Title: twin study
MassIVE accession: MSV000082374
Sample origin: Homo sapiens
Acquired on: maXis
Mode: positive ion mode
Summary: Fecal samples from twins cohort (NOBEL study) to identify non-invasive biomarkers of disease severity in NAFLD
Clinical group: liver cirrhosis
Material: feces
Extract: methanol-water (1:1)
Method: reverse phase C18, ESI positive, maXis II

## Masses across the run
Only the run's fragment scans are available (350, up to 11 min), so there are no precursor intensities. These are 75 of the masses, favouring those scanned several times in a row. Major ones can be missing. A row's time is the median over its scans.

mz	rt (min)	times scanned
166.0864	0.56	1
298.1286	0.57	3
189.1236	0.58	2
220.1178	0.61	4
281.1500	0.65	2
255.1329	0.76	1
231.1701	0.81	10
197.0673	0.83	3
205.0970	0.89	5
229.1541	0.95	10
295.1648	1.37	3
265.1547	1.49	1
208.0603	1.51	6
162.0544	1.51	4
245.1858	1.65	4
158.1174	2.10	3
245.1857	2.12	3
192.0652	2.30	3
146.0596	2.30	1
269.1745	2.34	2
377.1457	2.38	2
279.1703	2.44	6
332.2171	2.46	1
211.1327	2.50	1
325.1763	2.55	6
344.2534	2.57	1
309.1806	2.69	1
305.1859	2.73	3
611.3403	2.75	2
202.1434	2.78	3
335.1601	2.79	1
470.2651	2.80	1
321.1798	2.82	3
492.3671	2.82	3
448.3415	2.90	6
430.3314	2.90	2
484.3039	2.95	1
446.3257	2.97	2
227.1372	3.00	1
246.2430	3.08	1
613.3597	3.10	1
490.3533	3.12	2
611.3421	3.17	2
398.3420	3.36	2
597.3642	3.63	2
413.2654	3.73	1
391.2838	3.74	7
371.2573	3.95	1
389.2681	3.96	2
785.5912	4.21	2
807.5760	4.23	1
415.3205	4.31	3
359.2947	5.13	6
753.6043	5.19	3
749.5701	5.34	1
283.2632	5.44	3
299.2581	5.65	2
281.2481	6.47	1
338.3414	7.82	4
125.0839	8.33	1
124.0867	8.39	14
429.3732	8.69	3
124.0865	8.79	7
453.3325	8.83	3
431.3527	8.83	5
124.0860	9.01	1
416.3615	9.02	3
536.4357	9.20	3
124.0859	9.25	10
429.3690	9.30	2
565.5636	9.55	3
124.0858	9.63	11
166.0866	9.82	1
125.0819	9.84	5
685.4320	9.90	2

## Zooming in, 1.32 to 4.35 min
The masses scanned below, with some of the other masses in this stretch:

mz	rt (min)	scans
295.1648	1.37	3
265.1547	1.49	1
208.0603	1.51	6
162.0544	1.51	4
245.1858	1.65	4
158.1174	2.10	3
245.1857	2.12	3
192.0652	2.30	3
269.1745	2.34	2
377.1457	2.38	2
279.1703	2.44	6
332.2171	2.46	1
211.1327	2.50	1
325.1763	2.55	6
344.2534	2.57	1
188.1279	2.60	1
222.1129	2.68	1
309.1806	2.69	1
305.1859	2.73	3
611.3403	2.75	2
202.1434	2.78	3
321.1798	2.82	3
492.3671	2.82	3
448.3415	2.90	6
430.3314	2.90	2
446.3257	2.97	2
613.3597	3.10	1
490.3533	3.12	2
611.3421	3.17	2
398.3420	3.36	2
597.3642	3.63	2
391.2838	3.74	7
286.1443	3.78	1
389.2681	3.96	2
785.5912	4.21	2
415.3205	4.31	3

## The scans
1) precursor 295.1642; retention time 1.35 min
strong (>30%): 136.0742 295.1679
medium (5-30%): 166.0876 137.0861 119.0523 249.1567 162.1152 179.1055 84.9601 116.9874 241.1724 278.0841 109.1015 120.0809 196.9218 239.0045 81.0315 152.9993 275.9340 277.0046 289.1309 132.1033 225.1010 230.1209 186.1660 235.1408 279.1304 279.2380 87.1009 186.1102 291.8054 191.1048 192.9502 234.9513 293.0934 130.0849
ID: Ion C15H23N2O4+, likely [M+H]+ of C15H22N2O4; structure open. Class: Carboxylic acids and derivatives.
Peak assignments:
  109.1015 = C8H13+
  120.0809 = C8H10N+
  130.0849 = C6H12NO2+
  136.0742 = C8H10NO+
  162.1152 = C10H14N2+•
  179.1055 = C11H15O2+
  191.1048 = C12H15O2+
  225.1010 = C14H13N2O+

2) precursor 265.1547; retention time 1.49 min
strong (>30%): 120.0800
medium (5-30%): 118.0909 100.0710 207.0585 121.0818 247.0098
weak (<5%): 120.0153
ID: Ion C14H21N2O3+, likely [M+H]+ of C14H20N2O3; structure open. Class: Carboxylic acids and derivatives.
Peak assignments:
  120.0800 = C8H10N+
Possible structures for C14H20N2O3 [M+H]+ (probability):
  Phenylalanylvaline, CC(C)C(NC(=O)C(N)Cc1ccccc1)C(=O)O, p=0.21
  5-[[(2S)-2-amino-3-phenylpropanoyl]amino]pentanoic acid, NC(Cc1ccccc1)C(=O)NCCCCC(=O)O, p=0.03
  other, p=0.76

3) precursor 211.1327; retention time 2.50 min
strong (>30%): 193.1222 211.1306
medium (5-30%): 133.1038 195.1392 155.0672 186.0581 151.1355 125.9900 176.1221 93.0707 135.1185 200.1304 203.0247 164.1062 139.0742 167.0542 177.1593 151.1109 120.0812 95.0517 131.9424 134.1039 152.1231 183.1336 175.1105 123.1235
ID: Ion C12H19O3+, likely [M+H]+ of C12H18O3; structure open.

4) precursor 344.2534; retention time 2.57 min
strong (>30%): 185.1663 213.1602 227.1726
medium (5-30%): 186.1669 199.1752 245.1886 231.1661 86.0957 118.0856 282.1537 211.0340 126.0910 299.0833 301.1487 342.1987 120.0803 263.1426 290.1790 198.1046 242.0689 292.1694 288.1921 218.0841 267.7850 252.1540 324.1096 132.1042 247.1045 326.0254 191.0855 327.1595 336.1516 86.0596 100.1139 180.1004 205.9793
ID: Tentative composition C17H34N3O4+. This scan alone may not settle the call. Much of the strong signal is not assigned to this ion.

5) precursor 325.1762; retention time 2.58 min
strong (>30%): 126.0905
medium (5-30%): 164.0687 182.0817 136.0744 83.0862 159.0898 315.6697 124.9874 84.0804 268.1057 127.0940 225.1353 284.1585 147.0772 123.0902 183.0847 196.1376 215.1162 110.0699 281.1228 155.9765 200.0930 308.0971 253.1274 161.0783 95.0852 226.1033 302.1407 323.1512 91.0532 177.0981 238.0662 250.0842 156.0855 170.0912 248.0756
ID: Tentative composition C16H25N2O5+. This scan alone may not settle the call.
Peak assignments:
  83.0862 = C6H11+
  84.0804 = C5H10N+
  91.0532 = C7H7+
  95.0852 = C7H11+
  123.0902 = C7H11N2+
  126.0905 = C7H12NO+
  136.0744 = C8H10NO+
  182.0817 = C9H12NO3+
  215.1162 = C13H15N2O+
  225.1353 = C12H19NO3+•
  268.1057 = C12H16N2O5+•

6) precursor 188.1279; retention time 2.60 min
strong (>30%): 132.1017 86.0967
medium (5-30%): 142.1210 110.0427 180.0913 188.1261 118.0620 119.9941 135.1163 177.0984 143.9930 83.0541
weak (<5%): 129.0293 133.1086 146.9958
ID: Ion C9H18NO3+, likely [M+H]+ of C9H17NO3; structure open. Class: Carboxylic acids and derivatives. This scan alone may not settle the call.
Peak assignments:
  86.0967 = C5H12N+
  132.1017 = C6H14NO2+ loss of C3H4O
  188.1261 = C9H18NO3+ precursor
Possible structures for C9H17NO3 [M+H]+ (probability):
  4-methyl-2-(propanoylamino)pentanoic acid, CCC(=O)NC(CC(C)C)C(=O)O, p=0.19
  other, p=0.81

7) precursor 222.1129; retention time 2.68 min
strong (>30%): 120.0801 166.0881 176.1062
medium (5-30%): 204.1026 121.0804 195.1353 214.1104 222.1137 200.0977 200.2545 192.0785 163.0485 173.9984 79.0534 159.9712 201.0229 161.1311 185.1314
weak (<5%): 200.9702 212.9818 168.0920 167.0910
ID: Ion C12H16NO3+, likely [M+H]+ of C12H15NO3; structure open. This scan alone may not settle the call.
Peak assignments:
  79.0534 = C6H7+
  120.0801 = C8H10N+
  176.1062 = C11H14NO+ loss of CH2O2
  222.1137 = C12H16NO3+ precursor

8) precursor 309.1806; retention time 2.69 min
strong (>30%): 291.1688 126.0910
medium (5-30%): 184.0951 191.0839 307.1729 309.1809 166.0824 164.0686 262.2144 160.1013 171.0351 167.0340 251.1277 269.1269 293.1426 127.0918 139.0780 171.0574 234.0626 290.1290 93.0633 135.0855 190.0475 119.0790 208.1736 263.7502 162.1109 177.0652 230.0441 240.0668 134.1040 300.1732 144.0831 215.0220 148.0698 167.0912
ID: Ion C16H25N2O4+, likely [M+H]+ of C16H24N2O4; structure open.
Peak assignments:
  126.0910 = C7H12NO+
  162.1109 = C7H16NO3+
  167.0340 = C8H7O4+
  177.0652 = C9H9N2O2+
  184.0951 = C9H14NO3+
  191.0839 = C15H11+
  251.1277 = C14H19O4+ loss of C2H6N2
  291.1688 = C16H23N2O3+ loss of H2O
  309.1809 = C16H25N2O4+ precursor

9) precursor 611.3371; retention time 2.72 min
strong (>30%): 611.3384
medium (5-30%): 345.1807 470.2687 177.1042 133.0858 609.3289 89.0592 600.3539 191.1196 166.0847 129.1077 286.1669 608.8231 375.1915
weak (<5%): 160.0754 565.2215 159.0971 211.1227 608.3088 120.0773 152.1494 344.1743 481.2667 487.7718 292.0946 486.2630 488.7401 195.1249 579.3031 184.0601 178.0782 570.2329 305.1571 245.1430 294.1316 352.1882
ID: Fragments with one fitting formula: 133.0858 C6H13O3+, 89.0592 C4H9O2+. No confident formula. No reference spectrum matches.

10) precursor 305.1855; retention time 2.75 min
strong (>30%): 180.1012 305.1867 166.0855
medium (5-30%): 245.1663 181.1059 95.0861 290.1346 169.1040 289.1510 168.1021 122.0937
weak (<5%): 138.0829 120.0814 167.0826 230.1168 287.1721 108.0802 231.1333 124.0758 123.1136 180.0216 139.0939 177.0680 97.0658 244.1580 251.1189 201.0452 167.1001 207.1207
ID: Tentative composition C17H25N2O3+. This scan alone may not settle the call.
Peak assignments:
  95.0861 = C7H11+
  166.0855 = C9H12NO2+
  168.1021 = C9H14NO2+
  180.1012 = C10H14NO2+
  305.1867 = C17H25N2O3+ precursor

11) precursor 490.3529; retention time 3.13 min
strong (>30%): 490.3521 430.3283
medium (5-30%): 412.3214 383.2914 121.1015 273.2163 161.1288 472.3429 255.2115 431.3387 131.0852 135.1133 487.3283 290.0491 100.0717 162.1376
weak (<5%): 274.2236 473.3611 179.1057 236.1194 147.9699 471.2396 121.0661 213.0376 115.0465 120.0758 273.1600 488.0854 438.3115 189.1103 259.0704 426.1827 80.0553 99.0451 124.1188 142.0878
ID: Composition C29H48NO5+; not identified further. Class: Steroids and steroid derivatives.
Peak assignments:
  121.1015 = C9H13+
  131.0852 = C10H11+
  179.1057 = C11H15O2+
  383.2914 = C26H39O2+
  412.3214 = C27H42NO2+ loss of C2H6O3
  430.3283 = C27H44NO3+ loss of C2H4O2
  431.3387 = C27H45NO3+•
  472.3429 = C29H46NO4+ loss of H2O
  490.3521 = C29H48NO5+ precursor

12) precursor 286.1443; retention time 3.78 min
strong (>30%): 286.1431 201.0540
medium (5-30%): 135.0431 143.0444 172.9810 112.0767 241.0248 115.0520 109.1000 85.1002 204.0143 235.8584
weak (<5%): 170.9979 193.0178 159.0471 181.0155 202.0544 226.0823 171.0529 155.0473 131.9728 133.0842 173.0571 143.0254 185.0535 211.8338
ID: Composition C17H20NO3+; not identified further. Class: Benzodioxoles.
Peak assignments:
  85.1002 = C6H13+
  109.1000 = C8H13+
  135.0431 = C8H7O2+
  201.0540 = C12H9O3+ loss of C5H11N
  286.1431 = C17H20NO3+ precursor

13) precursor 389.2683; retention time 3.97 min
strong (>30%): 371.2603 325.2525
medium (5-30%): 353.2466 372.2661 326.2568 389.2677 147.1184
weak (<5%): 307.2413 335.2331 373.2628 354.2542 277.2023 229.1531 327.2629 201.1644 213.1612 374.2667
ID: Composition C24H37O4+; not identified further. This scan alone may not settle the call.

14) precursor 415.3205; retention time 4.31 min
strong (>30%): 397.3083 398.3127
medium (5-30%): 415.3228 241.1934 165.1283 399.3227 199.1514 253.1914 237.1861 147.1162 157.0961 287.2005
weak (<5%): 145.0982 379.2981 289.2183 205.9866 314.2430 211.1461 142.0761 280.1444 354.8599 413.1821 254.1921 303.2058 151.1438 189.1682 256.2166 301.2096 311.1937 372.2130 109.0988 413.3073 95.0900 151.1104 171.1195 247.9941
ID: Tentative composition C27H43O3+. This scan alone may not settle the call.
Peak assignments:
  147.1162 = C11H15+
  241.1934 = C18H25+
  287.2005 = C19H27O2+
  379.2981 = C27H39O+ loss of 2 H2O
  397.3083 = C27H41O2+ loss of H2O
  415.3228 = C27H43O3+ precursor

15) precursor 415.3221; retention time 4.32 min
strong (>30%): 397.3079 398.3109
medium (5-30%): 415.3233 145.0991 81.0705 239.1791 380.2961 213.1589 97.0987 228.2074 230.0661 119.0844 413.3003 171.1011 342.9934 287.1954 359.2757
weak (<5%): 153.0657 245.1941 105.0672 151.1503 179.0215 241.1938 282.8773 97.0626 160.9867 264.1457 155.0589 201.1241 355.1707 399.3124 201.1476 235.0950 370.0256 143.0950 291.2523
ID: Tentative composition C27H43O3+.
Peak assignments:
  81.0705 = C6H9+
  119.0844 = C9H11+
  171.1011 = C9H15O3+
  201.1476 = C11H21O3+
  239.1791 = C18H23+
  241.1938 = C18H25+
  397.3079 = C27H41O2+ loss of H2O
  415.3233 = C27H43O3+ precursor

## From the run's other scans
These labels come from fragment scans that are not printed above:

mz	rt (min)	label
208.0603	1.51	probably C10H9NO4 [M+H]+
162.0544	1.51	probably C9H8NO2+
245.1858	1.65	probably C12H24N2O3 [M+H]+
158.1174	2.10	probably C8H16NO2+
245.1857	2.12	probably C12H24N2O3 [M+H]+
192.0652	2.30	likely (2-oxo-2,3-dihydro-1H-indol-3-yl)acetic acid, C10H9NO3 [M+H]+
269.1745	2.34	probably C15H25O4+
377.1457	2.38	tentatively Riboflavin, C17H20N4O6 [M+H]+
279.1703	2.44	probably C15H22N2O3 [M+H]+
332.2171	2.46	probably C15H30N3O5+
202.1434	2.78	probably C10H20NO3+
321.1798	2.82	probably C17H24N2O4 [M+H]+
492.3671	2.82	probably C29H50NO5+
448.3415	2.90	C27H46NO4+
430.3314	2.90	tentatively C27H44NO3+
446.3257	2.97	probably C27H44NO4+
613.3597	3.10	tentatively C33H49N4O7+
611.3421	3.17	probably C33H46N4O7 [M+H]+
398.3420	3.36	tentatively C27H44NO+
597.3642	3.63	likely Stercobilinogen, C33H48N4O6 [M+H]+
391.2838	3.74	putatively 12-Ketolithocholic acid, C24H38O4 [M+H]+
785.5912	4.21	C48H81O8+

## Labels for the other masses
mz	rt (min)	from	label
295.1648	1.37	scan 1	probably C15H22N2O4 [M+H]+
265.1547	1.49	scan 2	probably C14H20N2O3 [M+H]+
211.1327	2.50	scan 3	probably C12H18O3 [M+H]+
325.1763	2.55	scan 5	tentatively C16H25N2O5+
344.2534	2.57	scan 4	tentatively C17H34N3O4+ (the spectrum may be mixed)
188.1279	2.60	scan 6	probably C9H17NO3 [M+H]+
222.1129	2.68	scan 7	probably C12H15NO3 [M+H]+
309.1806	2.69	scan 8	probably C16H24N2O4 [M+H]+
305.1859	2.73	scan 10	tentatively C17H25N2O3+
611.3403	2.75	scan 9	unknown
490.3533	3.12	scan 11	C29H48NO5+
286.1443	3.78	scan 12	C17H20NO3+
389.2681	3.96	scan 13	probably C24H37O4+
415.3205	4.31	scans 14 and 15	tentatively C27H43O3+